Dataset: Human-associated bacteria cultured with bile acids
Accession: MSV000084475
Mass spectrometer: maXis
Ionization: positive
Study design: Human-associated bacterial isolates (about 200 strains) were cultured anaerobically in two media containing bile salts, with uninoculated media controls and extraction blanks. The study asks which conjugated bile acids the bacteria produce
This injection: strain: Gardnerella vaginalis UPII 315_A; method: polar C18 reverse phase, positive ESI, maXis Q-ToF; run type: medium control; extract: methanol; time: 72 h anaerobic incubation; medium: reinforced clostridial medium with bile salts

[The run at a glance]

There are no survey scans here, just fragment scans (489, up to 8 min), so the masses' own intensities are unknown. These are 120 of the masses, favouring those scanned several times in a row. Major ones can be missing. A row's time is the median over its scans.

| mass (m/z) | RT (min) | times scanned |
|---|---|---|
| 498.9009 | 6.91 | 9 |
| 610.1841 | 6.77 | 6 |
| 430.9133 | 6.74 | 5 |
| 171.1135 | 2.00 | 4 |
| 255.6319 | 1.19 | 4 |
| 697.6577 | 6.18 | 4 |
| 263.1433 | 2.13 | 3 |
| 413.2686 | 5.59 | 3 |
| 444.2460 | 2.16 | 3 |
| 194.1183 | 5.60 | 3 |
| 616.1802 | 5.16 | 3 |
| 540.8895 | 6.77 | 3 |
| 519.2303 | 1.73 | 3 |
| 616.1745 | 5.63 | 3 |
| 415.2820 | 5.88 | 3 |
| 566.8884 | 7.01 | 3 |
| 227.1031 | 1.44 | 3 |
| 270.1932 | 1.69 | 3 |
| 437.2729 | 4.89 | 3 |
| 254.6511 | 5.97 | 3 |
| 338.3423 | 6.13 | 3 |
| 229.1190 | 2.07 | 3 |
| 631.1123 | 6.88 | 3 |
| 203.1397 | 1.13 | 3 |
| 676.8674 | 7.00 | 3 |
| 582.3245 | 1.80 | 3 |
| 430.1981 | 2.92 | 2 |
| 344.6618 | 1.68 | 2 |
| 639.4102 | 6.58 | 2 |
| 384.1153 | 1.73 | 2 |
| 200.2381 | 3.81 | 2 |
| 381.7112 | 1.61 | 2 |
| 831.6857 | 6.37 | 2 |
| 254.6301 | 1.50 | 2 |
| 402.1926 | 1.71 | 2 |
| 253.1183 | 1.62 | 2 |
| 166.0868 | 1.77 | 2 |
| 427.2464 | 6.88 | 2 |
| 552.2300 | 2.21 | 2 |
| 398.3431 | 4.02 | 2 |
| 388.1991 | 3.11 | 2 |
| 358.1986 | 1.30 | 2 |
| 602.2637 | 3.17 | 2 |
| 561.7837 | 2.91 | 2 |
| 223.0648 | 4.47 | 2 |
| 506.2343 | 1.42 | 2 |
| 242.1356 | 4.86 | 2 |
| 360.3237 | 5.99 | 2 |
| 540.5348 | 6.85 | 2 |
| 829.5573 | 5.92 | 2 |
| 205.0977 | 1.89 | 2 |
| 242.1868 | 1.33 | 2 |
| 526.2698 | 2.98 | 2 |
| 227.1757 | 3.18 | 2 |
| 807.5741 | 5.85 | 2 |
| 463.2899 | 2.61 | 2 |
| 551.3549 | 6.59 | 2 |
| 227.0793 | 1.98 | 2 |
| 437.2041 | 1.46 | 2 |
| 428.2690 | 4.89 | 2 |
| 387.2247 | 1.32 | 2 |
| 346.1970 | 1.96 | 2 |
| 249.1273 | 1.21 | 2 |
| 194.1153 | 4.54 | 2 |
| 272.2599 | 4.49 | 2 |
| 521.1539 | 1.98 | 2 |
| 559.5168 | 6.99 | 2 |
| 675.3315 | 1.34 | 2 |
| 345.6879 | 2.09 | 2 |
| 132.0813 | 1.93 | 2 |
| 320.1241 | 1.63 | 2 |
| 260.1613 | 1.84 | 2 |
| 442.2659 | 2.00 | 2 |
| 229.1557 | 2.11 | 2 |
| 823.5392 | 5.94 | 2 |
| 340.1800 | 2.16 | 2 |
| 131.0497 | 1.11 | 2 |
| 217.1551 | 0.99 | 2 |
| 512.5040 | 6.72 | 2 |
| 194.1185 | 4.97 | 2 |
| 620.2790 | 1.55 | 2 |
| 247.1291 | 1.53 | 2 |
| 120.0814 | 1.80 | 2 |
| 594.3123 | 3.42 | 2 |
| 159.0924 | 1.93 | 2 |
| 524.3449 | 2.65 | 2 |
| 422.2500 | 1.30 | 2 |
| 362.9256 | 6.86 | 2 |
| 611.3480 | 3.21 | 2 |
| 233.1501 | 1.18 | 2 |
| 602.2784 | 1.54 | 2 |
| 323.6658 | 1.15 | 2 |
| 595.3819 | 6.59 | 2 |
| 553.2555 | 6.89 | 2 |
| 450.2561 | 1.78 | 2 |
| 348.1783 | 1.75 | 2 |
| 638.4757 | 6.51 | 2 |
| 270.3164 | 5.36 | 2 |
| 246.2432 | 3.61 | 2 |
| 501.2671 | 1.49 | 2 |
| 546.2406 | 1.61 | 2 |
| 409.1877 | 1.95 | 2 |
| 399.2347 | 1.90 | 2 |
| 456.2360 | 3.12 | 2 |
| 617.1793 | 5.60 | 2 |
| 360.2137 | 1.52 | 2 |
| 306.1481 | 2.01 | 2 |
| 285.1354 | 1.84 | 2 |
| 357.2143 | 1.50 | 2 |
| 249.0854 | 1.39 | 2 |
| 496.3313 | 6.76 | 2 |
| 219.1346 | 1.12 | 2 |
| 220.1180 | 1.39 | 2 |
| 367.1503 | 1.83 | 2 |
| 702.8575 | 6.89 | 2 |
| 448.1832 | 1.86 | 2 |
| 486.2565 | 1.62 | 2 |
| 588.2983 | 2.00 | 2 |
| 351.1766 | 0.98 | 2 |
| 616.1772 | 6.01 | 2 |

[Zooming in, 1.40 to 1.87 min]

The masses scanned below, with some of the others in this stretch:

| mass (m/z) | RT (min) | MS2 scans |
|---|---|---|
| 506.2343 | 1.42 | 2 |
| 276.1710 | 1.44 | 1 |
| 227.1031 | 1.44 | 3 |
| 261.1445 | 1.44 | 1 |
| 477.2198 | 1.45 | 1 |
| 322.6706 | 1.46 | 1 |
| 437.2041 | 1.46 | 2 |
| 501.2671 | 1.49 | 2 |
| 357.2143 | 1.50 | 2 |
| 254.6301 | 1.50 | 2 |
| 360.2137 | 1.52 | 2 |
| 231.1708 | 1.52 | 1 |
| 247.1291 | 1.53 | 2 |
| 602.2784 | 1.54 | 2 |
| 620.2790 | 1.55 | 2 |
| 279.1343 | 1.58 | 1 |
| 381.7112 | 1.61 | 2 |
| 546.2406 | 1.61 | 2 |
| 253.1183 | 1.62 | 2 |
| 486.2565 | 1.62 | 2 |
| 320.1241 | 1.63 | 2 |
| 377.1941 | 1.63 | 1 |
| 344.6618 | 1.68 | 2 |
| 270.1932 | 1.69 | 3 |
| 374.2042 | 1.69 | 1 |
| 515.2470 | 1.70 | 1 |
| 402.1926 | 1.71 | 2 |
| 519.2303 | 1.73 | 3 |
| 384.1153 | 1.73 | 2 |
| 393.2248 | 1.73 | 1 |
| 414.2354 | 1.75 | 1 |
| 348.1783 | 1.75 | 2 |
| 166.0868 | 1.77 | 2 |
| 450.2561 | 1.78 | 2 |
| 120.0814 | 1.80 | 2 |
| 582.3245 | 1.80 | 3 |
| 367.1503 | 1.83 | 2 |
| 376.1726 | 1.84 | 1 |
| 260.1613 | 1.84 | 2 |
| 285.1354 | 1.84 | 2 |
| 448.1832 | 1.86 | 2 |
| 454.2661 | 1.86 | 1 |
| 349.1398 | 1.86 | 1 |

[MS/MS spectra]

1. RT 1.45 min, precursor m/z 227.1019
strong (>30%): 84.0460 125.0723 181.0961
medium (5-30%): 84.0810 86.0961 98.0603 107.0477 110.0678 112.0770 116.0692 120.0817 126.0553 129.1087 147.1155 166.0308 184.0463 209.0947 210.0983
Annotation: The ion is C10H15N2O4+. This scan alone may not settle the call.
Annotated peaks: 181.0961 C9H13N2O2+ loss of CH2O2; 126.0553 C6H8NO2+ loss of C4H7NO2; 120.0817 C8H10N+ loss of C2H5NO4; 98.0603 C5H8NO+ loss of C5H7NO3; 86.0961 C5H12N+ loss of C5H3NO4; 84.0810 C5H10N+ loss of C5H5NO4

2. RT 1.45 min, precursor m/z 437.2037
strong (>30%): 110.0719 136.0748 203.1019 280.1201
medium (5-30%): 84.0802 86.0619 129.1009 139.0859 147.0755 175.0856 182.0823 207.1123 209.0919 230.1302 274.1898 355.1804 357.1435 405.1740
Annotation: Best ion formula, uncertain: C20H29N4O7+. This scan alone may not settle the call.
Annotated peaks: 357.1435 C19H21N2O5+; 280.1201 C17H16N2O2+•; 274.1898 C16H24N3O+ loss of C4H5NO6; 230.1302 C15H18O2+•; 209.0919 C10H13N2O3+; 207.1123 C11H15N2O2+; 203.1019 C8H15N2O4+; 175.0856 C10H11N2O+; 147.0755 C5H11N2O3+; 139.0859 C7H11N2O+; 136.0748 C8H10NO+; 110.0719 C5H8N3+; 84.0802 C5H10N+

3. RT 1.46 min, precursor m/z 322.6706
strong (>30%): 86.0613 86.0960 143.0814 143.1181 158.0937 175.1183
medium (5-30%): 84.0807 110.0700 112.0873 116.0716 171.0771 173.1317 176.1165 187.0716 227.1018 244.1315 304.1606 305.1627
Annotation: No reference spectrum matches. Formula: undetermined. Low-mass fragments fit 86.0960 C5H12N+, 84.0807 C5H10N+. Commonly read as 86.0960 (leucine or isoleucine immonium), 84.0807 (lysine or pipecolate immonium), though other structures fit.

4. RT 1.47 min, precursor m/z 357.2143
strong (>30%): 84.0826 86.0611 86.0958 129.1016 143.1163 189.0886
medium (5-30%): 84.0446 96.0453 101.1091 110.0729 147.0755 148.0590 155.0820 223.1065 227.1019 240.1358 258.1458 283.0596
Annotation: Tentatively Ile-Pro-Gln, CCC(C)C(N)C(=O)N1CCCC1C(=O)NC(CCC(N)=O)C(=O)O or a related isomer (C16H28N4O5, [M+H]+). This scan alone may not settle the call.
Possible structures for C16H28N4O5 [M+H]+ (probability): 0.28 Ile-Pro-Gln, CCC(C)C(N)C(=O)N1CCCC1C(=O)NC(CCC(N)=O)C(=O)O; 0.14 Leu-Pro-Gln, CC(C)CC(N)C(=O)N1CCCC1C(=O)NC(CCC(N)=O)C(=O)O; 0.58 other
Annotated peaks: 258.1458 C11H20N3O4+ loss of C5H9NO; 227.1019 C10H15N2O4+ loss of C6H14N2O; 223.1065 C11H15N2O3+ loss of C5H14N2O2; 189.0886 C10H11N3O+•; 155.0820 C7H11N2O2+; 147.0755 C5H11N2O3+; 129.1016 C6H13N2O+; 96.0453 C5H6NO+; 86.0958 C5H12N+; 84.0446 C4H6NO+

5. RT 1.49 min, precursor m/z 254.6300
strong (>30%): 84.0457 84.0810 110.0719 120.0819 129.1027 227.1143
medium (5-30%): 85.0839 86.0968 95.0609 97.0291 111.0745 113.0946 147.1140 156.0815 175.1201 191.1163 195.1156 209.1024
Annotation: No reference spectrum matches. Formula: undetermined.

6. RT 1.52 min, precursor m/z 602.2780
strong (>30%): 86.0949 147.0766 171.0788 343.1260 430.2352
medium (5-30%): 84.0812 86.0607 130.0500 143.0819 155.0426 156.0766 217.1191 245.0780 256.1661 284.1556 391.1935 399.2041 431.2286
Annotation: C24H40N7O11+; most likely C24H39N7O11 as [M+H]+. No structure assigned. This scan alone may not settle the call.
Annotated peaks: 284.1556 C8H22N5O6+; 256.1661 C12H22N3O3+; 171.0788 C10H9N3+•; 156.0766 C6H10N3O2+; 147.0766 C5H11N2O3+; 143.0819 C6H11N2O2+; 130.0500 C5H8NO3+; 86.0607 C4H8NO+; 84.0812 C5H10N+

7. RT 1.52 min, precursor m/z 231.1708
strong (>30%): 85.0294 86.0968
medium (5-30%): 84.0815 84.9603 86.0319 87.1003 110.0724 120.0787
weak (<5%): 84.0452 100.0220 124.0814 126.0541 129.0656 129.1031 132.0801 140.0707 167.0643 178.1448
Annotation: Tentatively ValylIsoleucine, CCC(C)C(NC(=O)C(N)C(C)C)C(=O)O or a related isomer (C11H22N2O3, [M+H]+). Likely class: Carboxylic acids and derivatives.
Annotated peaks: 178.1448 C8H20NO3+ loss of C3H3N; 129.1031 C6H13N2O+ loss of C5H10O2; 129.0656 C5H9N2O2+ loss of C6H14O; 86.0968 C5H12N+ loss of C6H11NO3; 85.0294 C4H5O2+ loss of C7H18N2O; 84.0815 C5H10N+ loss of C6H13NO3; 84.0452 C4H6NO+ loss of C7H17NO2

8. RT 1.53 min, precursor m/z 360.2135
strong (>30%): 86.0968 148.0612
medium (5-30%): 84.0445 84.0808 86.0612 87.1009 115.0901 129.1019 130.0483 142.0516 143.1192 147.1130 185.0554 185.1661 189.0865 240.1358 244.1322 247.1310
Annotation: C16H30N3O6+; most likely C16H29N3O6 as [M+H]+. No structure assigned.
Possible structures for C16H29N3O6 [M+H]+ (probability): 0.15 Leu-Val-Glu, CC(C)CC(N)C(=O)NC(C(=O)NC(CCC(=O)O)C(=O)O)C(C)C; 0.13 Ile-Val-Glu, CCC(C)C(N)C(=O)NC(C(=O)NC(CCC(=O)O)C(=O)O)C(C)C; 0.09 Val-Ile-Glu, CCC(C)C(NC(=O)C(N)C(C)C)C(=O)NC(CCC(=O)O)C(=O)O; 0.04 Val-Leu-Glu, CC(C)CC(NC(=O)C(N)C(C)C)C(=O)NC(CCC(=O)O)C(=O)O; 0.59 other
Annotated peaks: 247.1310 C13H17N3O2+•; 244.1322 C15H18NO2+; 189.0865 C7H13N2O4+ loss of C9H17NO2; 185.0554 C7H9N2O4+ loss of C9H21NO2; 148.0612 C5H10NO4+; 147.1130 C6H15N2O2+; 129.1019 C6H13N2O+; 86.0968 C5H12N+; 84.0808 C5H10N+; 84.0445 C4H6NO+

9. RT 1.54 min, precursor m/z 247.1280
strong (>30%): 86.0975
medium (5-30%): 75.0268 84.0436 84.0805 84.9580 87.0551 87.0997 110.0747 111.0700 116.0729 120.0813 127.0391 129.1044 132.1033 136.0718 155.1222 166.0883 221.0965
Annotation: The ion is C10H19N2O5+. This scan alone may not settle the call.

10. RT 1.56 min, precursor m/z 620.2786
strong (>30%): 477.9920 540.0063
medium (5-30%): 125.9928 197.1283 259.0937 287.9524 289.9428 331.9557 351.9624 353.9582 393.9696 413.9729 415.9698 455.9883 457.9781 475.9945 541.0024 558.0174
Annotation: The ion is C25H42N5O13+. This scan alone may not settle the call. Much of the strong signal is not assigned to this ion.

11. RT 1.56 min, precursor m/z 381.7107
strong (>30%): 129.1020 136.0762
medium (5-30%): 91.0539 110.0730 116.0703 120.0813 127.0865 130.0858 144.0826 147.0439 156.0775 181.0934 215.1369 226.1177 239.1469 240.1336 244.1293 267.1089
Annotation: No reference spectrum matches. Formula: undetermined. Low-mass fragments fit 136.0762 C8H10NO+, 120.0813 C8H10N+, 116.0703 C5H10NO2+, 91.0539 C7H7+. Commonly read as 136.0762 (tyrosine immonium), 91.0539 (benzyl or tropylium), though other structures fit.

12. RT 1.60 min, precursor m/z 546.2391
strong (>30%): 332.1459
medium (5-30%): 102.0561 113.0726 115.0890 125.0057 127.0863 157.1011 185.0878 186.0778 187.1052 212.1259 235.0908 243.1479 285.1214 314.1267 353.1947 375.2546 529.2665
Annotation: Best ion formula, uncertain: C22H36N5O11+. This scan alone may not settle the call.
Annotated peaks: 353.1947 C19H29O6+ loss of C3H7N5O5; 332.1459 C13H22N3O7+; 212.1259 C9H16N4O2+•; 186.0778 C9H8N5+; 157.1011 C12H13+; 127.0863 C6H11N2O+

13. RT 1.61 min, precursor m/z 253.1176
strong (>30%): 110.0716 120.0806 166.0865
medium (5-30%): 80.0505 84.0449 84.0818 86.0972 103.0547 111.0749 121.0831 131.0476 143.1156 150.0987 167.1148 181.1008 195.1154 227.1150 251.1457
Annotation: Tentatively Ser-phe, NC(CO)C(=O)NC(Cc1ccccc1)C(=O)O or a related isomer (C12H16N2O4, [M+H]+). Likely class: Carboxylic acids and derivatives.
Possible structures for C12H16N2O4 [M+H]+ (probability): 0.14 Ser-phe, NC(CO)C(=O)NC(Cc1ccccc1)C(=O)O; 0.11 H-Phe-Ser-OH, NC(Cc1ccccc1)C(=O)NC(CO)C(=O)O; 0.75 other
Annotated peaks: 227.1150 C11H17NO4+•; 166.0865 C9H12NO2+ loss of C3H5NO2; 120.0806 C8H10N+ loss of C4H7NO4; 103.0547 C8H7+ loss of C4H10N2O4; 86.0972 C5H12N+ loss of C7H5NO4; 84.0449 C4H6NO+ loss of C8H11NO3

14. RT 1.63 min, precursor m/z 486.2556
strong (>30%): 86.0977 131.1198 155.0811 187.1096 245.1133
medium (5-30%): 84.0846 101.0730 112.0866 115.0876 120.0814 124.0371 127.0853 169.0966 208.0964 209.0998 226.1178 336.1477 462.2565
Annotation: Best ion formula, uncertain: C21H36N5O8+. This scan alone may not settle the call.
Annotated peaks: 336.1477 C20H20N2O3+•; 245.1133 C10H17N2O5+; 226.1178 C10H16N3O3+; 208.0964 C11H14NO3+; 187.1096 C11H13N3+•; 169.0966 C8H13N2O2+; 155.0811 C7H11N2O2+; 120.0814 C8H10N+; 112.0866 C5H10N3+

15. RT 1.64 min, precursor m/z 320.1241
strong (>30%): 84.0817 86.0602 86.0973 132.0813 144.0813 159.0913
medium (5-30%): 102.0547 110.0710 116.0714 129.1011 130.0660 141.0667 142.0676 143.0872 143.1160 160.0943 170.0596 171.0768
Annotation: Tentatively Tryptophyl-Aspartate, NC(Cc1c[nH]c2ccccc12)C(=O)NC(CC(=O)O)C(=O)O or a related isomer (C15H17N3O5, [M+H]+). Likely class: Carboxylic acids and derivatives.
Annotated peaks: 171.0768 C7H11N2O3+ loss of C8H7NO2; 170.0596 C11H8NO+ loss of C4H10N2O4; 159.0913 C10H11N2+ loss of C5H7NO5; 144.0813 C10H10N+ loss of C5H8N2O5; 141.0667 C6H9N2O2+ loss of C9H9NO3; 132.0813 C9H10N+ loss of C6H8N2O5; 130.0660 C9H8N+ loss of C6H10N2O5; 116.0714 C5H10NO2+; 110.0710 C5H8N3+; 102.0547 C4H8NO2+; 86.0973 C5H12N+; 86.0602 C4H8NO+; 84.0817 C5H10N+

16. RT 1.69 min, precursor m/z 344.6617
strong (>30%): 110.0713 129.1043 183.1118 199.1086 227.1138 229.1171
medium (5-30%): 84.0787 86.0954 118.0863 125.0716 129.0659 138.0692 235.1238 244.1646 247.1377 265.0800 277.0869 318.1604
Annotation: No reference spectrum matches. Formula: undetermined. Low-mass fragments fit 129.0659 C5H9N2O2+, 125.0716 C6H9N2O+, 118.0863 C5H12NO2+.

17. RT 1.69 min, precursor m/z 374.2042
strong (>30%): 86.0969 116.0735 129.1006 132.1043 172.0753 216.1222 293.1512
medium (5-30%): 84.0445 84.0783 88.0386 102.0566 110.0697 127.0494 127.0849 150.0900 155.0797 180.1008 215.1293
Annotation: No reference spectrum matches. Formula: undetermined. Low-mass fragments fit 127.0494 C5H7N2O2+, 88.0386 C3H6NO2+, 86.0969 C5H12N+, 84.0445 C4H6NO+. Commonly read as 86.0969 (leucine or isoleucine immonium), 84.0445 (glutamate or glutamine fragment), though other structures fit.

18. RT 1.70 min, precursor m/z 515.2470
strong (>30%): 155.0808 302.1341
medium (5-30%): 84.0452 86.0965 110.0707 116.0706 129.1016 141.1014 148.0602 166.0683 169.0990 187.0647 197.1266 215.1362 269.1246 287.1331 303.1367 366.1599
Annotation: C21H35N6O9+; most likely C21H34N6O9 as [M+H]+. No structure assigned. This scan alone may not settle the call.
Possible structures for C21H34N6O9 [M+H]+ (probability): 0.15 CC(C)C(NC(=O)C(N)CC(N)=O)C(=O)N1CCCC1C(=O)NCC(=O)NC(CCC(=O)O)C(=O)O (in silico); 0.85 other
Annotated peaks: 366.1599 C12H24N5O8+ loss of C9H11NO; 302.1341 C12H20N3O6+; 287.1331 C10H23O9+; 197.1266 C8H15N5O+•; 155.0808 C7H11N2O2+; 148.0602 C5H10NO4+; 141.1014 C7H13N2O+; 129.1016 C6H13N2O+; 116.0706 C5H10NO2+; 110.0707 C5H8N3+; 86.0965 C5H12N+; 84.0452 C4H6NO+

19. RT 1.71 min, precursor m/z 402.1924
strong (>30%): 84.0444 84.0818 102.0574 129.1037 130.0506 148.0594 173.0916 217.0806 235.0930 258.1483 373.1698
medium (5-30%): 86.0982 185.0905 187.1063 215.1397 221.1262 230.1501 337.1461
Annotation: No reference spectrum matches. Formula: undetermined. Low-mass fragments fit 173.0916 C7H13N2O3+, 130.0506 C5H8NO3+, 84.0444 C4H6NO+. Commonly read as 84.0444 (glutamate or glutamine fragment), though other structures fit.

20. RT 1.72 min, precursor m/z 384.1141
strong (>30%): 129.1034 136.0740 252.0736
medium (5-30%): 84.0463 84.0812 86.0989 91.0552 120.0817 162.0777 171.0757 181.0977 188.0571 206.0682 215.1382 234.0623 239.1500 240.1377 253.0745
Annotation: Likely S-N6-succinyladenosine, O=C(O)CC(Nc1ncnc2c1ncn2C1OC(CO)C(O)C1O)C(=O)O (C14H17N5O8, [M+H]+). Likely class: Purine nucleosides.
Possible structures for C14H17N5O8 [M+H]+ (probability): 0.78 S-N6-succinyladenosine, O=C(O)CC(Nc1ncnc2c1ncn2C1OC(CO)C(O)C1O)C(=O)O; 0.22 other
Annotated peaks: 252.0736 C9H10N5O4+ loss of C5H8O4; 234.0623 C9H8N5O3+ loss of C5H10O5; 188.0571 C8H6N5O+ loss of C6H12O7; 181.0977 C9H13N2O2+; 171.0757 C7H11N2O3+; 162.0777 C7H8N5+; 136.0740 C6H8N4+•; 120.0817 C8H10N+; 84.0812 C5H10N+

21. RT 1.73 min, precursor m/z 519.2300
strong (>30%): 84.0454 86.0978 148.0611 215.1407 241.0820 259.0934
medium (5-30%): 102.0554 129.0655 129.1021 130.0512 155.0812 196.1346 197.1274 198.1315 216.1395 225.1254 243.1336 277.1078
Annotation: C21H35N4O11+; most likely C21H34N4O11 as [M+H]+. No structure assigned. Likely class: Polypeptides. This scan alone may not settle the call.
Possible structures for C21H34N4O11 [M+H]+ (probability): 0.07 CC(C)CC(NC(=O)C(N)CCC(=O)O)C(=O)NC(CCC(=O)O)C(=O)NC(CCC(=O)O)C(=O)O (in silico); 0.03 CCC(C)C(NC(=O)C(N)CCC(=O)O)C(=O)NC(CCC(=O)O)C(=O)NC(CCC(=O)O)C(=O)O (in silico); 0.90 other
Annotated peaks: 259.0934 C10H15N2O6+; 243.1336 C11H19N2O4+; 241.0820 C10H13N2O5+; 225.1254 C14H15N3+•; 216.1395 C14H18NO+; 215.1407 C13H17N3+•; 197.1274 C10H17N2O2+; 155.0812 C7H11N2O2+; 148.0611 C5H10NO4+; 129.1021 C6H13N2O+; 129.0655 C5H9N2O2+; 102.0554 C4H8NO2+

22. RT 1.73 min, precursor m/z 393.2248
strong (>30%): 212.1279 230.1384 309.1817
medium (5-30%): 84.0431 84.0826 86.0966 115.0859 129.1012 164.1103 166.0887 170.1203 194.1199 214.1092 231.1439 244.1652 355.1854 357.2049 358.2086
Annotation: Best ion formula, uncertain: C17H33N2O8+. This scan alone may not settle the call.
Annotated peaks: 358.2086 C17H30N2O6+•; 309.1817 C16H25N2O4+; 230.1384 C11H20NO4+ loss of C6H13NO4; 214.1092 C13H14N2O+•; 212.1279 C11H18NO3+ loss of C6H15NO5; 115.0859 C5H11N2O+; 86.0966 C5H12N+

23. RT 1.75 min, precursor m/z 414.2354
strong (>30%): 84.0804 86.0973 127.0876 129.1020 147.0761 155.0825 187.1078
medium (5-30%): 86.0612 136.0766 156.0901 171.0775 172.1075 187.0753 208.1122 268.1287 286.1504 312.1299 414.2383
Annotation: Best ion formula, uncertain: C18H32N5O6+. This scan alone may not settle the call.
Annotated peaks: 414.2383 precursor; 312.1299 C12H18N5O5+ loss of C6H14O; 286.1504 C11H20N5O4+ loss of C7H12O2; 268.1287 C12H18N3O4+ loss of C6H14N2O2; 208.1122 C15H14N+; 187.1078 C8H15N2O3+; 187.0753 C12H11O2+; 172.1075 C7H14N3O2+; 155.0825 C7H11N2O2+; 147.0761 C5H11N2O3+; 136.0766 C8H10NO+; 129.1020 C6H13N2O+; 86.0973 C5H12N+; 84.0804 C5H10N+

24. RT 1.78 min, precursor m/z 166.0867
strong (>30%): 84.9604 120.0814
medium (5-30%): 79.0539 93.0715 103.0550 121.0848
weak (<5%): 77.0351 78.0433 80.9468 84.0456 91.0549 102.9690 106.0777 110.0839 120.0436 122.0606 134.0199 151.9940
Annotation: Likely Phenylalanine, NC(Cc1ccccc1)C(=O)O (C9H11NO2, [M+H]+). This scan alone may not settle the call.
Possible structures for C9H11NO2 [M+H]+ (probability): 0.80 Phenylalanine, NC(Cc1ccccc1)C(=O)O; 0.20 other
Annotated peaks: 120.0814 C8H10N+ phenylalanine immonium; 103.0550 C8H7+ loss of CH5NO2; 91.0549 C7H7+ benzyl/tropylium; 79.0539 C6H7+ loss of C3H5NO2

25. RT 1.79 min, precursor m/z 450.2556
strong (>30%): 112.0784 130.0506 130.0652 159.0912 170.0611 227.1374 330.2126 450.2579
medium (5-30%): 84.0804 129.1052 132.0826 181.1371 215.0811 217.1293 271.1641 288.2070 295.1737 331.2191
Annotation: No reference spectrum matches. Formula: undetermined. Low-mass fragments fit 159.0912 C10H11N2+, 130.0652 C9H8N+, 130.0506 C5H8NO3+, 84.0804 C5H10N+. Commonly read as 159.0912 (tryptophan immonium), 130.0652 (indole methylene), 84.0804 (lysine or pipecolate immonium), though other structures fit.

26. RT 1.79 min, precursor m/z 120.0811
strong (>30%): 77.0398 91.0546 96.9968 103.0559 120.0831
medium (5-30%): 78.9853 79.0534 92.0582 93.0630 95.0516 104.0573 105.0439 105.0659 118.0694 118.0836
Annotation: The ion is C8H10N+. This scan alone may not settle the call.

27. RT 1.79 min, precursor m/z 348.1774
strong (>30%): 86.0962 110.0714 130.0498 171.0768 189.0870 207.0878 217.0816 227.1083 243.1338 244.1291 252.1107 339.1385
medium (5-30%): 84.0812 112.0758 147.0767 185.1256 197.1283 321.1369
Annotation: Best ion formula, uncertain: C14H26N3O7+. This scan alone may not settle the call.
Annotated peaks: 252.1107 C12H16N2O4+•; 244.1291 C10H18N3O4+ loss of C4H8O3; 243.1338 C11H19N2O4+ loss of C3H7NO3; 217.0816 C8H13N2O5+ loss of C6H13NO2; 207.0878 C11H13NO3+•; 197.1283 C10H17N2O2+ loss of C4H9NO5; 189.0870 C7H13N2O4+ loss of C7H13NO3; 171.0768 C7H11N2O3+ loss of C7H15NO4; 147.0767 C5H11N2O3+; 130.0498 C5H8NO3+; 110.0714 C5H8N3+; 86.0962 C5H12N+; 84.0812 C5H10N+

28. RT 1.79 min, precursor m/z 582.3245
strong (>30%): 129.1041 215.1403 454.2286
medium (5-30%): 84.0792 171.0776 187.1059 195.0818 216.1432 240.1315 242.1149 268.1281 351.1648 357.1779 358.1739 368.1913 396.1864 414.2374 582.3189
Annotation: Best ion formula, uncertain: C26H44N7O8+. This scan alone may not settle the call.

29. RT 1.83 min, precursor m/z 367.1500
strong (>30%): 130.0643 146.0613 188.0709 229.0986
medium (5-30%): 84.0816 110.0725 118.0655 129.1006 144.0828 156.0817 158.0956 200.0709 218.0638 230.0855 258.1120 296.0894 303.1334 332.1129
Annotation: Tentatively 1-beta-D-Glucopyranosyl-L-tryptophan, NC(Cc1cn(C2OC(CO)C(O)C(O)C2O)c2ccccc12)C(=O)O or a related isomer (C17H22N2O7, [M+H]+).
Possible structures for C17H22N2O7 [M+H]+ (probability): 0.14 1-beta-D-Glucopyranosyl-L-tryptophan, NC(Cc1cn(C2OC(CO)C(O)C(O)C2O)c2ccccc12)C(=O)O; 0.86 other
Annotated peaks: 332.1129 C17H18NO6+ loss of H2O + NH3; 303.1334 C16H19N2O4+ loss of CH2O2 + H2O; 258.1120 C15H16NO3+ loss of C2H7NO4; 200.0709 C12H10NO2+ loss of C5H13NO5; 188.0709 C11H10NO2+ loss of C6H13NO5; 158.0956 C11H12N+; 156.0817 C11H10N+; 130.0643 C9H8N+; 118.0655 C8H8N+; 84.0816 C5H10N+

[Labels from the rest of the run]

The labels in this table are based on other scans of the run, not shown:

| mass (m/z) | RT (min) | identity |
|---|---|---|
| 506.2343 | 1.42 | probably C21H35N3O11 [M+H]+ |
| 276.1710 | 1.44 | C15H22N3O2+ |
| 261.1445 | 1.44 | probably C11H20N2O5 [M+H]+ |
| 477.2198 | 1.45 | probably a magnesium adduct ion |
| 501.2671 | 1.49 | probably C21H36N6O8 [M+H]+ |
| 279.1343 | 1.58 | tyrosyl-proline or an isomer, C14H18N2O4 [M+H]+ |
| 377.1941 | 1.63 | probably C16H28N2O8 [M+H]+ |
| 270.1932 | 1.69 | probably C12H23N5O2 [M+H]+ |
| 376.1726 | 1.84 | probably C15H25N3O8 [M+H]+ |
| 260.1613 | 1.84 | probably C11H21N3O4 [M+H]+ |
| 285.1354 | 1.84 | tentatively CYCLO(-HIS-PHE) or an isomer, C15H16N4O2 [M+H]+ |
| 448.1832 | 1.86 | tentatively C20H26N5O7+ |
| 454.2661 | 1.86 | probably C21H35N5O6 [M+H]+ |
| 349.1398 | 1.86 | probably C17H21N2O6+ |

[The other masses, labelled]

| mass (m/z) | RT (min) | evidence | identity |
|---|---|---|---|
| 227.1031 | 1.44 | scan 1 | probably C10H15N2O4+ |
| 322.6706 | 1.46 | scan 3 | unassigned |
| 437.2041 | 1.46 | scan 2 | tentatively C20H29N4O7+ |
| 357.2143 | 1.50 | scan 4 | tentatively Ile-Pro-Gln or an isomer, C16H28N4O5 [M+H]+ |
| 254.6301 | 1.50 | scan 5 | unassigned |
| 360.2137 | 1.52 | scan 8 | probably C16H29N3O6 [M+H]+ |
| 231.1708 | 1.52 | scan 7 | tentatively ValylIsoleucine or an isomer, C11H22N2O3 [M+H]+ |
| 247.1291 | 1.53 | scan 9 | probably C10H19N2O5+ |
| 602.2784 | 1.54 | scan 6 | probably C24H39N7O11 [M+H]+ |
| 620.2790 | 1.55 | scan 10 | probably C25H42N5O13+ (the spectrum may be mixed) |
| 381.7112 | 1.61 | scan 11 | unassigned |
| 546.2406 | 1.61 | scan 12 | tentatively C22H36N5O11+ |
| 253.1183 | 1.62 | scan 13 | tentatively Ser-phe or an isomer, C12H16N2O4 [M+H]+ |
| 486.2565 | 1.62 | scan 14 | tentatively C21H36N5O8+ |
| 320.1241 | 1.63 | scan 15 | tentatively Tryptophyl-Aspartate or an isomer, C15H17N3O5 [M+H]+ |
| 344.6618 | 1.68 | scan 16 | unassigned |
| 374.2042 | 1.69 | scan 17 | unassigned |
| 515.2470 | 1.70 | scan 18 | probably C21H34N6O9 [M+H]+ |
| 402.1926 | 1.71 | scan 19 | unassigned |
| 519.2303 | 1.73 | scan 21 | probably C21H34N4O11 [M+H]+ |
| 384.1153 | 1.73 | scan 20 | likely S-N6-succinyladenosine, C14H17N5O8 [M+H]+ |
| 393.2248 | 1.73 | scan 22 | tentatively C17H33N2O8+ |
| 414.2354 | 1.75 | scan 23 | tentatively C18H32N5O6+ |
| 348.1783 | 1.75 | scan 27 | tentatively C14H26N3O7+ |
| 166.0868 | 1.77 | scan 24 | likely Phenylalanine, C9H11NO2 [M+H]+ |
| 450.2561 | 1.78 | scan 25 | unassigned |
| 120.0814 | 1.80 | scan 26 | probably C8H10N+ |
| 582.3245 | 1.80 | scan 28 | tentatively C26H44N7O8+ |
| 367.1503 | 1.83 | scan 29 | tentatively 1-beta-D-Glucopyranosyl-L-tryptophan or an isomer, C17H22N2O7 [M+H]+ |